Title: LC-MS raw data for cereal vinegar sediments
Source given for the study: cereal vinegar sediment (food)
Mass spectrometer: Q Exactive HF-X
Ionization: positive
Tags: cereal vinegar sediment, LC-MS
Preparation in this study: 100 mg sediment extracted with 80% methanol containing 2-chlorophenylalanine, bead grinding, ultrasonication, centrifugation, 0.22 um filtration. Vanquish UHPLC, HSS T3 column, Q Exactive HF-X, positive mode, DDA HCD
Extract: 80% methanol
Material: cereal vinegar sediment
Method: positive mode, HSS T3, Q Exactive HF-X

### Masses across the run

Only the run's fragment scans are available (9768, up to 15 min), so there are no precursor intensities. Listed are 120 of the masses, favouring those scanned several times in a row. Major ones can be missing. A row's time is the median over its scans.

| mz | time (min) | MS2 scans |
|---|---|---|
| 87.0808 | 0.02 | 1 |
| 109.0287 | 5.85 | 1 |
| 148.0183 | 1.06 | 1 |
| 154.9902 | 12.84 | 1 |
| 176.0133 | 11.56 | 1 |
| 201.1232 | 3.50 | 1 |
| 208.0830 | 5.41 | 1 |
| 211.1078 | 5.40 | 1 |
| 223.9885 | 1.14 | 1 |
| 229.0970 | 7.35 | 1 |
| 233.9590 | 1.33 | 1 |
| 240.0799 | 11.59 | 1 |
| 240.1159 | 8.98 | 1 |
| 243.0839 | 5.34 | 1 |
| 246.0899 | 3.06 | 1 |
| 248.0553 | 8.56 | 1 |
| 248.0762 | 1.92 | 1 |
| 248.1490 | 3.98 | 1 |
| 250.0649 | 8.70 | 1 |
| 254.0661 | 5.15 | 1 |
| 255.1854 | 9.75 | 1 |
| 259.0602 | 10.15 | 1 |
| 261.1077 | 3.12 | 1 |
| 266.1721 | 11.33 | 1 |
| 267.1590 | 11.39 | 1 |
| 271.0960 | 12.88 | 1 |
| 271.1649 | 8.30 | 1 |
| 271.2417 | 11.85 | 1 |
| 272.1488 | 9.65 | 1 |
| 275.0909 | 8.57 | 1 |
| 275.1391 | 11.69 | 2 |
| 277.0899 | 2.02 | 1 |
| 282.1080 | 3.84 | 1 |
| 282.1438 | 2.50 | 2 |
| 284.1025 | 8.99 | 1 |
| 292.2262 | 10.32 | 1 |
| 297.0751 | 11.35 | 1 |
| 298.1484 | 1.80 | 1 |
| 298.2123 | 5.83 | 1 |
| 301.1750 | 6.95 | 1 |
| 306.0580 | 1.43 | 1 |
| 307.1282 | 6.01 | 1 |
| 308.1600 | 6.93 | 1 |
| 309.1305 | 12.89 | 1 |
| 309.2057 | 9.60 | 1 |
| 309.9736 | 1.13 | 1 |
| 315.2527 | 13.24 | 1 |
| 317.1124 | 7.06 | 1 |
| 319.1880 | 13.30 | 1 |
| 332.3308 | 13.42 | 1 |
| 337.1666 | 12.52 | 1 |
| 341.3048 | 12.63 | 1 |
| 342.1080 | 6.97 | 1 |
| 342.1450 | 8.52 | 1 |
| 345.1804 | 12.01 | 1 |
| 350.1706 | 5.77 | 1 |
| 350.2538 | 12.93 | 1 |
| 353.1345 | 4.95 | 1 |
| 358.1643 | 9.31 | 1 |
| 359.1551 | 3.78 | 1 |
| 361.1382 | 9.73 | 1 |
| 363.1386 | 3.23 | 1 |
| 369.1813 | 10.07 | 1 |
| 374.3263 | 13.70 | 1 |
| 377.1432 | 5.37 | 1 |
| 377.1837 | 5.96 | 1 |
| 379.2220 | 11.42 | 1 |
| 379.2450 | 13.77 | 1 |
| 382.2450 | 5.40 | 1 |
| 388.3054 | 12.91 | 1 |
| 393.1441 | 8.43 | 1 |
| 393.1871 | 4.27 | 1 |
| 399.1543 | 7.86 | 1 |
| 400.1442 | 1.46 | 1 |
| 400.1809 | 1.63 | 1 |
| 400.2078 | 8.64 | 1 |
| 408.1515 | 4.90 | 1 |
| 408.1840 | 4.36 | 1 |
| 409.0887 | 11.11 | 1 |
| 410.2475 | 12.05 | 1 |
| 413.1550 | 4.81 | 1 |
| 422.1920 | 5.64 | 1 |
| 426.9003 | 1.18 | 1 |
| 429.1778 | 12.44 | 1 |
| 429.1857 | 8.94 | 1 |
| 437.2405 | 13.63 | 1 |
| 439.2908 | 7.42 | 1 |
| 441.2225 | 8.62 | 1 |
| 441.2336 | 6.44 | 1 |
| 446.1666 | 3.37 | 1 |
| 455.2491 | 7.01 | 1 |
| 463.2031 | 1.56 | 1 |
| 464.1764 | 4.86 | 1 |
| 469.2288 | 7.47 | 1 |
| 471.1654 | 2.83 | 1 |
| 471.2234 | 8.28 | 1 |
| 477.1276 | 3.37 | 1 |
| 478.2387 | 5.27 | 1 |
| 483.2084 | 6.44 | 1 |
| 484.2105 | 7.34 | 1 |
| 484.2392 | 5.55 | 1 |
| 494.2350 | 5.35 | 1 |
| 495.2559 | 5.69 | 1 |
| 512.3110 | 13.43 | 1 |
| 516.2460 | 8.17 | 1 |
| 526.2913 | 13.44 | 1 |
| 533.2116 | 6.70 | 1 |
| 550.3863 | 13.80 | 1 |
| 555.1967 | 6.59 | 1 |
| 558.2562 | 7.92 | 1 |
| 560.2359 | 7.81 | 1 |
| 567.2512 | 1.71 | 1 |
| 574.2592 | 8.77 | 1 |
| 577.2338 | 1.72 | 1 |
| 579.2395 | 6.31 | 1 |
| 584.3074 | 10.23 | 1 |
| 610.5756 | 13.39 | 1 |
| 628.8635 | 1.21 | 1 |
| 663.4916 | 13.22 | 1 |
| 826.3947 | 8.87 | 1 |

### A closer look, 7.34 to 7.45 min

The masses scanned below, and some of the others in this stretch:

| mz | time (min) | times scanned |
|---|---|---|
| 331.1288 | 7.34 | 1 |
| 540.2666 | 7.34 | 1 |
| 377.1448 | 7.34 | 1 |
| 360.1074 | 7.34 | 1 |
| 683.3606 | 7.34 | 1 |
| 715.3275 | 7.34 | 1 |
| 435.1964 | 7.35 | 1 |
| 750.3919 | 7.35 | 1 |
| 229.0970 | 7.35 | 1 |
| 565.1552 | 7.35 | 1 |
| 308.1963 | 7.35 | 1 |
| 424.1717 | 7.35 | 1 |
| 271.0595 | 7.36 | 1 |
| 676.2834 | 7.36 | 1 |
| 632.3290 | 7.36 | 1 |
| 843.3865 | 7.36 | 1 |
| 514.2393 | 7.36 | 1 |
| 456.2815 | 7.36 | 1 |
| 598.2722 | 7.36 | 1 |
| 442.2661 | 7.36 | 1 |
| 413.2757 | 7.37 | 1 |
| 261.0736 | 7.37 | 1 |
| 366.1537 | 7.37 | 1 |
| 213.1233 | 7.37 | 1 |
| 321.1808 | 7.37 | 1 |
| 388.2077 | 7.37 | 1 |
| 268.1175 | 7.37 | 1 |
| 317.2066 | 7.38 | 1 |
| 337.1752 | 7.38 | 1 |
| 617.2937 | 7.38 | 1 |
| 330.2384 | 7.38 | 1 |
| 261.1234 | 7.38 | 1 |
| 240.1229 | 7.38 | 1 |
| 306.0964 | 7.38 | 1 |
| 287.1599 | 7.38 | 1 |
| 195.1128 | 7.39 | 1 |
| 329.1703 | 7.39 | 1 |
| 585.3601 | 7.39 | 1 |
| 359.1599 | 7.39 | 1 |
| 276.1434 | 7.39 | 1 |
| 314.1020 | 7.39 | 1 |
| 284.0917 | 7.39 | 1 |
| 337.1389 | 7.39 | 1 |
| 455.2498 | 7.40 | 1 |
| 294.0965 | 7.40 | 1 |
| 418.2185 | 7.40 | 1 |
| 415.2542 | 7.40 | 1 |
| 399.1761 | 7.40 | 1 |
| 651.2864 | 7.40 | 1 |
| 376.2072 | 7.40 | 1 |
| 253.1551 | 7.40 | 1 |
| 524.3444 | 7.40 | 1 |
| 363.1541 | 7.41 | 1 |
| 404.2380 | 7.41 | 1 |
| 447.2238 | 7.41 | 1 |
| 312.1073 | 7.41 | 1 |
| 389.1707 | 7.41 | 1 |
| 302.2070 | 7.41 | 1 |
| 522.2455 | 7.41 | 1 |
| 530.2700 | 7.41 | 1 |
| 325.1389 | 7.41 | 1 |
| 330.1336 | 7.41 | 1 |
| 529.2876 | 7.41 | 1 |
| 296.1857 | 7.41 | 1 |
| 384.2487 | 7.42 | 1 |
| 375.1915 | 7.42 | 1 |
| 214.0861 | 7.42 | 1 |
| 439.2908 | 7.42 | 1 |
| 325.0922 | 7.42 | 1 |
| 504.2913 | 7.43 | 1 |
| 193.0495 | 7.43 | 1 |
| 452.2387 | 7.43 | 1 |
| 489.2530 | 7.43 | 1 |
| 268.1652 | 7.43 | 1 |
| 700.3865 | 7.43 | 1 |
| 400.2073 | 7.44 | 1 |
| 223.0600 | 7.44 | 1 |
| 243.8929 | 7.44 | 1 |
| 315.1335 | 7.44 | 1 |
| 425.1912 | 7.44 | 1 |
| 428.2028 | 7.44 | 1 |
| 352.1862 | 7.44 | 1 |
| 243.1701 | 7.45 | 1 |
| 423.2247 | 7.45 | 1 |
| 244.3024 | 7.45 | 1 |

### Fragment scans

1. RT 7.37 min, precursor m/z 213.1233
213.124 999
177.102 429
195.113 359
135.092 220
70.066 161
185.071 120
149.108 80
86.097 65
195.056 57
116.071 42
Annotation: The ion is C10H17N2O3+. (p = 1.00). Likely class: Diazines. May be an in-source fragment.
Annotated peaks: 70.066 C4H8N+ | 86.097 C5H12N+ | 116.071 C5H10NO2+ | 135.092 C8H11N2+ | 149.108 C9H13N2+ | 177.102 C10H13N2O+ | 195.113 C10H15N2O2+ | 213.124 precursor

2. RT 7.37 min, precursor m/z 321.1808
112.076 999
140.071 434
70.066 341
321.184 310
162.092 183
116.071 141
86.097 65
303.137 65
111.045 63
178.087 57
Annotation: Best ion formula, uncertain: C17H25N2O4+. (p = 0.87).
Annotated peaks: 70.066 C4H8N+ | 86.097 C5H12N+ | 111.045 C6H7O2+ | 112.076 C6H10NO+ | 116.071 C5H10NO2+ | 140.071 C7H10NO2+ | 162.092 C10H12NO+ | 178.087 C10H12NO2+ | 321.184 precursor

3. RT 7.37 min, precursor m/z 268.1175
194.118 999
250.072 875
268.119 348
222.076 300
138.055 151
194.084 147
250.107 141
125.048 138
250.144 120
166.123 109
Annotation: Ion C13H18NO5+, likely [M+H]+ of C13H17NO5; structure open. (p = 0.94). Likely class: Carboxylic acids and derivatives.
Annotated peaks: 125.048 C6H7NO2+• | 138.055 C7H8NO2+ | 166.123 C10H16NO+ | 194.118 C11H16NO2+ | 222.076 C11H12NO4+ | 268.119 precursor

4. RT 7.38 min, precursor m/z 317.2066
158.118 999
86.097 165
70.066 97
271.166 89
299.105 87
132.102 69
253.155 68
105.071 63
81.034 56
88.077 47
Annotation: Ion C15H29N2O5+, likely [M+H]+ of C15H28N2O5; structure open. (p = 0.92). Likely class: Carboxylic acids and derivatives.
Annotated peaks: 70.066 C4H8N+ | 81.034 C5H5O+ | 86.097 C5H12N+ | 88.077 C4H10NO+ | 105.071 C8H9+ | 132.102 C6H14NO2+ | 158.118 C8H16NO2+ | 253.155 C13H21N2O3+ | 271.166 C13H23N2O4+

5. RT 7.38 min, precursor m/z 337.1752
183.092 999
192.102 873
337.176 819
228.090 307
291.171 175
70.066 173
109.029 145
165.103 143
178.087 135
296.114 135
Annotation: The ion is C17H25N2O5+. (p = 0.99).
Annotated peaks: 70.066 C4H8N+ | 109.029 C6H5O2+ | 165.103 C9H13N2O+ | 178.087 C10H12NO2+ | 183.092 C12H11N2+ | 192.102 C11H14NO2+ | 291.171 C16H23N2O3+ | 337.176 precursor

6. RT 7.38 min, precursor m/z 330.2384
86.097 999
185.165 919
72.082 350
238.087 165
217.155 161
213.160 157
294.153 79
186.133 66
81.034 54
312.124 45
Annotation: Ion C16H32N3O4+, likely [M+H]+ of C16H31N3O4; structure open. (p = 0.96). Likely class: Polypeptides.
Annotated peaks: 72.082 C4H10N+ | 81.034 C5H5O+ | 86.097 C5H12N+ | 185.165 C10H21N2O+ | 213.160 C11H21N2O2+ | 217.155 C10H21N2O3+
Structure candidates for C16H31N3O4 [M+H]+, most likely first: Leu-Val-Val, CC(C)CC(N)C(=O)NC(C(=O)NC(C(=O)O)C(C)C)C(C)C (0.18) | Ile-Val-Val, CCC(C)C(N)C(=O)NC(C(=O)NC(C(=O)O)C(C)C)C(C)C (0.10) | none of these (0.72)

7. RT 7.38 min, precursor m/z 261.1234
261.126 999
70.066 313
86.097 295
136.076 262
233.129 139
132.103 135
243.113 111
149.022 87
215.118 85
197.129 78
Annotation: Precursor loses CO to 233.129, CH2O2 to 215.118. By mass alone: 136.076 C8H10NO+, 132.103 C6H14NO2+, 86.097 C5H12N+. Commonly read as 136.076 (tyrosine immonium), 86.097 (leucine or isoleucine immonium), though other structures fit.

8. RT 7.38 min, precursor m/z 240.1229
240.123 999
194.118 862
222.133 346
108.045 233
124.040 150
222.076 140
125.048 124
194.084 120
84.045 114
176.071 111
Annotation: Ion C12H18NO4+, likely [M+H]+ of C12H17NO4; structure open. (p = 0.96). Likely class: Carboxylic acids and derivatives.
Annotated peaks: 84.045 C4H6NO+ | 108.045 C6H6NO+ | 124.040 C6H6NO2+ | 125.048 C6H7NO2+• | 176.071 C10H10NO2+ | 194.118 C11H16NO2+ | 240.123 precursor

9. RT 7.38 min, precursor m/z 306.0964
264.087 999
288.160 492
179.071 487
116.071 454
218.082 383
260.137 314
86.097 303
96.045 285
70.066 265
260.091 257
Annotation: The ion is C15H16NO6+. (p = 0.99).
Annotated peaks: 70.066 C4H8N+ | 96.045 C5H6NO+ | 116.071 C5H10NO2+ | 179.071 C10H11O3+ | 218.082 C12H12NO3+ | 264.087 C13H14NO5+

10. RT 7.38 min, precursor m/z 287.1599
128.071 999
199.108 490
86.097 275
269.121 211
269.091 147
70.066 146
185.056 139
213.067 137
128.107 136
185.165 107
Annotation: Ion C13H23N2O5+, likely [M+H]+ of C13H22N2O5; structure open. (p = 0.92). Likely class: Carboxylic acids and derivatives.
Annotated peaks: 70.066 C4H8N+ | 86.097 C5H12N+ | 128.071 C6H10NO2+ | 128.107 C7H14NO+ | 185.056 C7H9N2O4+ | 185.165 C10H21N2O+ | 199.108 C9H15N2O3+

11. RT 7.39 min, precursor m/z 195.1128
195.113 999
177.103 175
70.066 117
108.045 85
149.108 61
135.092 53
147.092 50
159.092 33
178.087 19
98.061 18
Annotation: The ion is C10H15N2O2+. (p = 0.99).
Annotated peaks: 70.066 C4H8N+ | 98.061 C5H8NO+ | 108.045 C6H6NO+ | 135.092 C8H11N2+ | 147.092 C9H11N2+ | 149.108 C9H13N2+ | 159.092 C10H11N2+ | 177.103 C10H13N2O+ | 178.087 C10H12NO2+ | 195.113 precursor

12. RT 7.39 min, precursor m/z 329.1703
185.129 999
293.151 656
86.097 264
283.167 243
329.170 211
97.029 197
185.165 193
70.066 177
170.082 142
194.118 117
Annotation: The ion is C15H25N2O6+. (p = 0.98).
Annotated peaks: 70.066 C4H8N+ | 86.097 C5H12N+ | 97.029 C5H5O2+ | 170.082 C8H12NO3+ | 185.129 C9H17N2O2+ | 185.165 C10H21N2O+ | 194.118 C11H16NO2+ | 283.167 C14H23N2O4+ | 293.151 C15H21N2O4+ | 329.170 precursor

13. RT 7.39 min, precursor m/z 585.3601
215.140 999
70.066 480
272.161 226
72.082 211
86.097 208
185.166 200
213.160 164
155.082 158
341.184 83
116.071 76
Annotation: Ion C27H49N6O8+, likely [M+H]+ of C27H48N6O8; structure open. (p = 0.99). Likely class: Polypeptides.
Annotated peaks: 70.066 C4H8N+ | 72.082 C4H10N+ | 86.097 C5H12N+ | 116.071 C5H10NO2+ | 155.082 C7H11N2O2+ | 185.166 C10H21N2O+ | 213.160 C11H21N2O2+ | 215.140 C10H19N2O3+ | 272.161 C12H22N3O4+ | 341.184 C15H25N4O5+

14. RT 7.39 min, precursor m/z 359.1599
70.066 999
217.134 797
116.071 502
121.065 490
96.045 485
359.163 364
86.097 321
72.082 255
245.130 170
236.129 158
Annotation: C19H23N2O5+ fits the precursor's mass; [M+H]+ of C19H22N2O5. Structure not assigned.
Annotated peaks: 70.066 C4H8N+ | 72.082 C4H10N+ | 86.097 C5H12N+ | 96.045 C5H6NO+ | 116.071 C5H10NO2+ | 121.065 C8H9O+ | 217.134 C13H17N2O+ | 236.129 C13H18NO3+ | 245.130 C14H17N2O2+ | 359.163 precursor

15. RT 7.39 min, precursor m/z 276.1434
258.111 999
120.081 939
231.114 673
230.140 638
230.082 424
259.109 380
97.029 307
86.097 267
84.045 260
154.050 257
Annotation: Best ion formula, uncertain: C12H22NO6+. This ion alone may not settle the call. (p = 0.86).
Annotated peaks: 84.045 C4H6NO+ | 86.097 C5H12N+ | 97.029 C5H5O2+ | 120.081 C8H10N+ | 230.140 C11H20NO4+ | 258.111 C12H18O6+•

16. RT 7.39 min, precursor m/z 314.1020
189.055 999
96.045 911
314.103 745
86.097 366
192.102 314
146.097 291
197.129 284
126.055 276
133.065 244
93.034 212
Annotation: Best ion formula, uncertain: C17H16NO5+. (p = 0.84).
Annotated peaks: 93.034 C6H5O+ | 96.045 C5H6NO+ | 126.055 C6H8NO2+ | 133.065 C9H9O+ | 146.097 C10H12N+ | 189.055 C11H9O3+ | 314.103 precursor

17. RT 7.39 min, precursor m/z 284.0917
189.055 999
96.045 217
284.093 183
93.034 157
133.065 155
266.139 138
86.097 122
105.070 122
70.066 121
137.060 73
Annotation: Best ion formula, uncertain: C16H14NO4+. (p = 0.72).
Annotated peaks: 70.066 C4H8N+ | 93.034 C6H5O+ | 96.045 C5H6NO+ | 105.070 C8H9+ | 133.065 C9H9O+ | 137.060 C8H9O2+ | 189.055 C11H9O3+ | 284.093 precursor

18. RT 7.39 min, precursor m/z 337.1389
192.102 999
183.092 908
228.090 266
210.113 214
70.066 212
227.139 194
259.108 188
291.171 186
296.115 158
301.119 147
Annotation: Reads as calcium adduct ion (CaC10H25N4O6+). (p = 0.53)

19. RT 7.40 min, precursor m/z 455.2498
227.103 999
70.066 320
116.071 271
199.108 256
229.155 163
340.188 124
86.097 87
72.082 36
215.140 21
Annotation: Ion C21H35N4O7+, likely [M+H]+ of C21H34N4O7; structure open. (p = 0.99).
Annotated peaks: 70.066 C4H8N+ | 86.097 C5H12N+ | 116.071 C5H10NO2+ | 199.108 C9H15N2O3+ | 227.103 C10H15N2O4+ | 229.155 C11H21N2O3+ | 340.188 C16H26N3O5+
Structure candidates for C21H34N4O7 [M+H]+, most likely first: CCC(C)C(NC(=O)C(CCC(=O)O)NC(=O)C1CCCN1)C(=O)N1CCCC1C(=O)O (in silico) (0.07) | CC(C)CC(NC(=O)C(CCC(=O)O)NC(=O)C1CCCN1)C(=O)N1CCCC1C(=O)O (in silico) (0.04) | none of these (0.89)

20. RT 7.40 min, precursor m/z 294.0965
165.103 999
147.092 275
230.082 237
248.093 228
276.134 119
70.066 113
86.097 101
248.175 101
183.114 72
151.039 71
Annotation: Best ion formula, uncertain: C14H16NO6+.

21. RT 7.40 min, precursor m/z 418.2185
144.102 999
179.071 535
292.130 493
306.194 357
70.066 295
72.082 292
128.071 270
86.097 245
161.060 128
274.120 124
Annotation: By mass alone: 144.102 C7H14NO2+, 128.071 C6H10NO2+, 86.097 C5H12N+, 72.082 C4H10N+, 70.066 C4H8N+. Commonly read as 86.097 (leucine or isoleucine immonium), 70.066 (proline immonium), though other structures fit.

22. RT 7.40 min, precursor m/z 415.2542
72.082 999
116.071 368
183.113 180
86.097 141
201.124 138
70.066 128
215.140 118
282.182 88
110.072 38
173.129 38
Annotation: Ion C19H35N4O6+, likely [M+H]+ of C19H34N4O6; structure open. (p = 0.99). Likely class: Polypeptides.
Annotated peaks: 70.066 C4H8N+ | 72.082 C4H10N+ | 86.097 C5H12N+ | 116.071 C5H10NO2+ | 183.113 C9H15N2O2+ | 201.124 C9H17N2O3+ | 215.140 C10H19N2O3+ | 282.182 C14H24N3O3+
Structure candidates for C19H34N4O6 [M+H]+, most likely first: CCC(C)C(N)C(=O)NC(CO)C(=O)NC(C(=O)N1CCCC1C(=O)O)C(C)C (in silico) (0.16) | none of these (0.84)

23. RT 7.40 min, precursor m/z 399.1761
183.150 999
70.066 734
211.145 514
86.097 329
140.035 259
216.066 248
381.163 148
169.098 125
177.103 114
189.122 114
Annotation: Tentative formulas, best first: C18H27N2O8+, score 0.80. The first would be C18H26N2O8 as [M+H]+. Under C18H27N2O8+: assigned product ions: 216.066 C12H10NO3+, 211.145 C11H19N2O2+, 183.150 C10H19N2O+, 177.103 C10H13N2O+, 169.098 C8H13N2O2+, 140.035 C6H6NO3+, 86.097 C5H12N+, 70.066 C4H8N+.

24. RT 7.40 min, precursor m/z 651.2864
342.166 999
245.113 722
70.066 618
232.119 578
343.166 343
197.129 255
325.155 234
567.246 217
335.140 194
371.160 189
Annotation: By mass alone: 70.066 C4H8N+. Commonly read as 70.066 (proline immonium), though other structures fit.

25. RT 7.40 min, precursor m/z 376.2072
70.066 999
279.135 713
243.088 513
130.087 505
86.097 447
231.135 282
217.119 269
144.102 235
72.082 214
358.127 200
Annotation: Ion C16H30N3O7+, likely [M+H]+ of C16H29N3O7; structure open. A better scan would help confirm this. (p = 0.88).
Annotated peaks: 70.066 C4H8N+ | 72.082 C4H10N+ | 86.097 C5H12N+ | 130.087 C6H12NO2+ | 144.102 C7H14NO2+ | 217.119 C9H17N2O4+ | 231.135 C10H19N2O4+ | 279.135 C14H19N2O4+

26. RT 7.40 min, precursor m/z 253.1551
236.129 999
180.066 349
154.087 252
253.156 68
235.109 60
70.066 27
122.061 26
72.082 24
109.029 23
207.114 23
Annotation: Best ion formula, uncertain: C13H21N2O3+. (p = 0.84).
Annotated peaks: 154.087 C8H12NO2+ | 180.066 C9H10NO3+ | 236.129 C13H18NO3+ | 253.156 precursor

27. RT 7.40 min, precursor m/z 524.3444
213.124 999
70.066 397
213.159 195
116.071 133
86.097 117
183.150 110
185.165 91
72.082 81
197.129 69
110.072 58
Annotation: Ion C26H46N5O6+, likely [M+H]+ of C26H45N5O6; structure open. (p = 0.98). Likely class: Polypeptides.
Annotated peaks: 70.066 C4H8N+ | 72.082 C4H10N+ | 86.097 C5H12N+ | 110.072 C5H8N3+ | 116.071 C5H10NO2+ | 183.150 C10H19N2O+ | 185.165 C10H21N2O+ | 197.129 C10H17N2O2+ | 213.124 C10H17N2O3+

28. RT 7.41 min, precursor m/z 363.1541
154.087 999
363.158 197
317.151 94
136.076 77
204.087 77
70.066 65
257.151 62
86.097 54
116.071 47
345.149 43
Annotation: Best ion formula, uncertain: C18H23N2O6+. This ion alone may not settle the call. (p = 0.55).
Annotated peaks: 70.066 C4H8N+ | 86.097 C5H12N+ | 116.071 C5H10NO2+ | 136.076 C8H10NO+ | 154.087 C8H12NO2+ | 204.087 C8H14NO5+ | 317.151 C17H21N2O4+ | 363.158 precursor

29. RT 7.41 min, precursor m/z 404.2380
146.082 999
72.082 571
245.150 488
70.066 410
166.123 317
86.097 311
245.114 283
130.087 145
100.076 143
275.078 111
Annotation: Ion C18H34N3O7+, likely [M+H]+ of C18H33N3O7; structure open. (p = 0.82).
Annotated peaks: 70.066 C4H8N+ | 72.082 C4H10N+ | 86.097 C5H12N+ | 100.076 C5H10NO+ | 130.087 C6H12NO2+ | 146.082 C6H12NO3+ | 166.123 C10H16NO+ | 245.114 C10H17N2O5+ | 245.150 C11H21N2O4+

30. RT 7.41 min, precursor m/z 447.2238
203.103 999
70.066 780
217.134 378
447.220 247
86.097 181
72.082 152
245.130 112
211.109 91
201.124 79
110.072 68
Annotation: Best ion formula, uncertain: C22H31N4O6+. The call may need more than this one scan. (p = 0.51).
Annotated peaks: 70.066 C4H8N+ | 72.082 C4H10N+ | 86.097 C5H12N+ | 110.072 C5H8N3+ | 201.124 C9H17N2O3+ | 203.103 C8H15N2O4+ | 211.109 C10H15N2O3+ | 217.134 C13H17N2O+ | 245.130 C14H17N2O2+

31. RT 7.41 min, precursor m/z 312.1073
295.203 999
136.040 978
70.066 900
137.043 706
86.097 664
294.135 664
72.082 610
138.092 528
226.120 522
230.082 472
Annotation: Best ion formula, uncertain: C14H18NO7+. (p = 0.54).
Annotated peaks: 70.066 C4H8N+ | 72.082 C4H10N+ | 86.097 C5H12N+ | 136.040 C7H6NO2+ | 138.092 C8H12NO+ | 230.082 C13H12NO3+

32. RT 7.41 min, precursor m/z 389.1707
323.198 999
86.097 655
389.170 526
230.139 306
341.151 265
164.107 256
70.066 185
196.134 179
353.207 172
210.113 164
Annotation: By mass alone: 164.107 C10H14NO+, 86.097 C5H12N+. Commonly read as 86.097 (leucine or isoleucine immonium), though other structures fit.

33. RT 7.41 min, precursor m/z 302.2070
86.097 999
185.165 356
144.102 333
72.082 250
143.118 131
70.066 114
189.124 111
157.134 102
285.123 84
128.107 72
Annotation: Ion C14H28N3O4+, likely [M+H]+ of C14H27N3O4; structure open. (p = 0.99).
Annotated peaks: 70.066 C4H8N+ | 72.082 C4H10N+ | 86.097 C5H12N+ | 128.107 C7H14NO+ | 143.118 C7H15N2O+ | 144.102 C7H14NO2+ | 157.134 C8H17N2O+ | 185.165 C10H21N2O+ | 189.124 C8H17N2O3+
Structure candidates for C14H27N3O4 [M+H]+, most likely first: Leu-Ala-Val, CC(C)CC(N)C(=O)NC(C)C(=O)NC(C(=O)O)C(C)C (0.15) | Ile-Ala-Val, CCC(C)C(N)C(=O)NC(C)C(=O)NC(C(=O)O)C(C)C (0.03) | none of these (0.82)

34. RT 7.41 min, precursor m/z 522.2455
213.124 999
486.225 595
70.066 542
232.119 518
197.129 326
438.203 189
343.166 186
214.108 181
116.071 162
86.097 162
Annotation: Ion C25H36N3O9+, likely [M+H]+ of C25H35N3O9; structure open. A better scan would help confirm this. (p = 0.82).
Annotated peaks: 70.066 C4H8N+ | 86.097 C5H12N+ | 116.071 C5H10NO2+ | 197.129 C10H17N2O2+ | 213.124 C10H17N2O3+ | 214.108 C10H16NO4+ | 232.119 C10H18NO5+ | 343.166 C19H23N2O4+ | 438.203 C24H28N3O5+ | 486.225 C25H32N3O7+
Structure candidates for C25H35N3O9 [M+H]+, most likely first: O=C(CNC(Cc1ccccc1)C(=O)N1CCCC1C(=O)N1CCCC1C(=O)O)C(O)C(O)C(O)CO (in silico) (0.13) | none of these (0.87)

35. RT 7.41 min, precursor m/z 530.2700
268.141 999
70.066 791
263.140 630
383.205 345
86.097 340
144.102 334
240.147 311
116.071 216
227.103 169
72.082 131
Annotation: By mass alone: 144.102 C7H14NO2+, 116.071 C5H10NO2+, 86.097 C5H12N+, 70.066 C4H8N+. Commonly read as 86.097 (leucine or isoleucine immonium), 70.066 (proline immonium), though other structures fit.

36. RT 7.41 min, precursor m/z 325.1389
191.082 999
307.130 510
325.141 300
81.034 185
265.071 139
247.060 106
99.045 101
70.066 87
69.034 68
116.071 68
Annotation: Likely Quinoxalinedione + 2Methyl +, Cc1cc2[nH]c(=O)c(=O)n(CC(O)C(O)C(O)CO)c2cc1C (C15H20N2O6, [M+H]+). (p = 0.81). Likely class: Diazanaphthalenes.
Annotated peaks: 69.034 C4H5O+ | 70.066 C4H8N+ | 81.034 C5H5O+ | 99.045 C5H7O2+ | 116.071 C5H10NO2+ | 191.082 C10H11N2O2+ (*n1c(=O)c(=O)[nH]c2cc(C)c(C)cc21) | 247.060 C13H11O5+ | 265.071 C13H13O6+ | 307.130 C15H19N2O5+ | 325.141 precursor
Structure candidates for C15H20N2O6 [M+H]+, most likely first: Quinoxalinedione + 2Methyl +, Cc1cc2[nH]c(=O)c(=O)n(CC(O)C(O)C(O)CO)c2cc1C (0.81) | none of these (0.19)

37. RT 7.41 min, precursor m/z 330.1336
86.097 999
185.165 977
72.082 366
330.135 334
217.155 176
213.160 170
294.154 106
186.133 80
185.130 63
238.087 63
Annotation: By mass alone: 86.097 C5H12N+, 72.082 C4H10N+. Commonly read as 86.097 (leucine or isoleucine immonium), though other structures fit.

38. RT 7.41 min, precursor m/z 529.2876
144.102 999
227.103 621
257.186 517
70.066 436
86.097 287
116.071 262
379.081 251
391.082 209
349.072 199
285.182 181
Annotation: By mass alone: 144.102 C7H14NO2+, 116.071 C5H10NO2+, 86.097 C5H12N+, 70.066 C4H8N+. Commonly read as 86.097 (leucine or isoleucine immonium), 70.066 (proline immonium), though other structures fit. Tentative formulas, best first: C27H42N2NaO7+, score 0.12.

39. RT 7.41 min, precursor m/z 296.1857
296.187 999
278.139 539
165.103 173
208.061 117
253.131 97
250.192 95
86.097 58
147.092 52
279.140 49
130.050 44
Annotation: Best ion formula, uncertain: C16H26NO4+. The call may need more than this one scan.

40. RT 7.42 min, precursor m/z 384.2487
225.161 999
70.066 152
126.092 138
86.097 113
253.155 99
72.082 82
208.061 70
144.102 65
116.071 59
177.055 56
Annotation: Ion C19H34N3O5+, likely [M+H]+ of C19H33N3O5; structure open. (p = 0.82).
Annotated peaks: 70.066 C4H8N+ | 72.082 C4H10N+ | 86.097 C5H12N+ | 116.071 C5H10NO2+ | 126.092 C7H12NO+ | 144.102 C7H14NO2+ | 177.055 C10H9O3+ | 208.061 C10H10NO4+ | 225.161 C12H21N2O2+ | 253.155 C13H21N2O3+

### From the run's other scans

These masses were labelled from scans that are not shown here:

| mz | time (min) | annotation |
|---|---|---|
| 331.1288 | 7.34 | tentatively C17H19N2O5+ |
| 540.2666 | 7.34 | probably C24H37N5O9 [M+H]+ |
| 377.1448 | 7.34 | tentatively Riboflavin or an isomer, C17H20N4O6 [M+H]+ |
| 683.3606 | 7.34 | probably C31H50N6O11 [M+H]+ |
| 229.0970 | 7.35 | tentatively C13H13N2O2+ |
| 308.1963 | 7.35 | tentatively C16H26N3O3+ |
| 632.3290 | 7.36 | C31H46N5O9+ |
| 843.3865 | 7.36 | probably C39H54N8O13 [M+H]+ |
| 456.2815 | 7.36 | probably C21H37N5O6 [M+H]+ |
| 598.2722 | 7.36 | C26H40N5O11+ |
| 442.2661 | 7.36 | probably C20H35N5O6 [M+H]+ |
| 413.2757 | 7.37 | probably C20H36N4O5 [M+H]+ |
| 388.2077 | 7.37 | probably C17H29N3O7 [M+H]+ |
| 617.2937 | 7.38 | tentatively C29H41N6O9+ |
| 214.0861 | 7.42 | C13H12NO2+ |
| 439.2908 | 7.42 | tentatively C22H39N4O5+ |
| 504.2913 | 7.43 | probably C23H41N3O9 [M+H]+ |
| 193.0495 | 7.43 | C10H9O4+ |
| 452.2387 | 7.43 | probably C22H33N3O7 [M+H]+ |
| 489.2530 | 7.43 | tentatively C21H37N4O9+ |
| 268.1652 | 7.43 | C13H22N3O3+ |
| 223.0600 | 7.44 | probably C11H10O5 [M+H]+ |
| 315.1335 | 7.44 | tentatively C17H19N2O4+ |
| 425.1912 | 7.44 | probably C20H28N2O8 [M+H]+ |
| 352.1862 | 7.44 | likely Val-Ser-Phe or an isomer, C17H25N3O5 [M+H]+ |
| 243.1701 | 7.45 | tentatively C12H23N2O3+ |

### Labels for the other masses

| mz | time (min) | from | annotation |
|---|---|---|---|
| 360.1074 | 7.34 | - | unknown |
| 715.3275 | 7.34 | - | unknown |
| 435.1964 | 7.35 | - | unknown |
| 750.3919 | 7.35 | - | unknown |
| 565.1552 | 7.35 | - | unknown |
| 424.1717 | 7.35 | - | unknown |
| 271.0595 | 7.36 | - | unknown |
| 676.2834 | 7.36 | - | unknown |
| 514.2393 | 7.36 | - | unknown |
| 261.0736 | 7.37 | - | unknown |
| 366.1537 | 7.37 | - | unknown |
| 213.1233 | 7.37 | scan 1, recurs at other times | C10H17N2O3+ (perhaps background, or a peak's tail) |
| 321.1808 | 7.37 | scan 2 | tentatively C17H25N2O4+ |
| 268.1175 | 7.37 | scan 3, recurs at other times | probably C13H17NO5 [M+H]+ (perhaps background, or a peak's tail) |
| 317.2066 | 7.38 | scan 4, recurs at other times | probably C15H28N2O5 [M+H]+ (perhaps background, or a peak's tail) |
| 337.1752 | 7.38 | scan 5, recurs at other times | C17H25N2O5+ (perhaps background, or a peak's tail) |
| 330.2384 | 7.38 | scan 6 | probably C16H31N3O4 [M+H]+ |
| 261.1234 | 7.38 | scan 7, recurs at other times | unknown (perhaps background, or a peak's tail) |
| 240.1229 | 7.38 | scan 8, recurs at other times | probably C12H17NO4 [M+H]+ (perhaps background, or a peak's tail) |
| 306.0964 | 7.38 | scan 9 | C15H16NO6+ |
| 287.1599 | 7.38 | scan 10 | probably C13H22N2O5 [M+H]+ |
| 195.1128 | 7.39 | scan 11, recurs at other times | C10H15N2O2+ (perhaps background, or a peak's tail) |
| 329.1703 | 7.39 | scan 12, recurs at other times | C15H25N2O6+ (perhaps background, or a peak's tail) |
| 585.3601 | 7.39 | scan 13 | probably C27H48N6O8 [M+H]+ |
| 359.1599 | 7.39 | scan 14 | probably C19H22N2O5 [M+H]+ |
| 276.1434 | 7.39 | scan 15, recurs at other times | tentatively C12H22NO6+ (perhaps background, or a peak's tail) |
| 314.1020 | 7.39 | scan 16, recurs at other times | tentatively C17H16NO5+ (perhaps background, or a peak's tail) |
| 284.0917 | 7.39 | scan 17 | tentatively C16H14NO4+ |
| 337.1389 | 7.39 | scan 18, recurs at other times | probably a calcium adduct ion (perhaps background, or a peak's tail) |
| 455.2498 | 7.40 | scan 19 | probably C21H34N4O7 [M+H]+ |
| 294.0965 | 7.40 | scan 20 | tentatively C14H16NO6+ |
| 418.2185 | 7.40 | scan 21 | unknown |
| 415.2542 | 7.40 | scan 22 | probably C19H34N4O6 [M+H]+ |
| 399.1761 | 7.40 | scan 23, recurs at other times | unknown (perhaps background, or a peak's tail) |
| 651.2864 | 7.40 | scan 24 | unknown |
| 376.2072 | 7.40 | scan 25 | probably C16H29N3O7 [M+H]+ |
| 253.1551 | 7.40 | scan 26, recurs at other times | tentatively C13H21N2O3+ (perhaps background, or a peak's tail) |
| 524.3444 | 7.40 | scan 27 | probably C26H45N5O6 [M+H]+ |
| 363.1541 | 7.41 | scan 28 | tentatively C18H23N2O6+ |
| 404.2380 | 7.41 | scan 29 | probably C18H33N3O7 [M+H]+ |
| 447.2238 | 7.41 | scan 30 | tentatively C22H31N4O6+ |
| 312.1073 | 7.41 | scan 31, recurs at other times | tentatively C14H18NO7+ (perhaps background, or a peak's tail) |
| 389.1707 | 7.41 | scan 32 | unknown |
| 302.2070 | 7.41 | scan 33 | probably C14H27N3O4 [M+H]+ |
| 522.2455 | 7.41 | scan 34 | probably C25H35N3O9 [M+H]+ |
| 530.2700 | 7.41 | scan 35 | unknown |
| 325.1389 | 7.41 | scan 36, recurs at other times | likely Quinoxalinedione + 2Methyl +, C15H20N2O6 [M+H]+ (perhaps background, or a peak's tail) |
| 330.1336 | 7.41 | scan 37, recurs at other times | unknown (perhaps background, or a peak's tail) |
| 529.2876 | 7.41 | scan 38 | unknown |
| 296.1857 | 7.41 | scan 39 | tentatively C16H26NO4+ |
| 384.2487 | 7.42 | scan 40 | probably C19H33N3O5 [M+H]+ |
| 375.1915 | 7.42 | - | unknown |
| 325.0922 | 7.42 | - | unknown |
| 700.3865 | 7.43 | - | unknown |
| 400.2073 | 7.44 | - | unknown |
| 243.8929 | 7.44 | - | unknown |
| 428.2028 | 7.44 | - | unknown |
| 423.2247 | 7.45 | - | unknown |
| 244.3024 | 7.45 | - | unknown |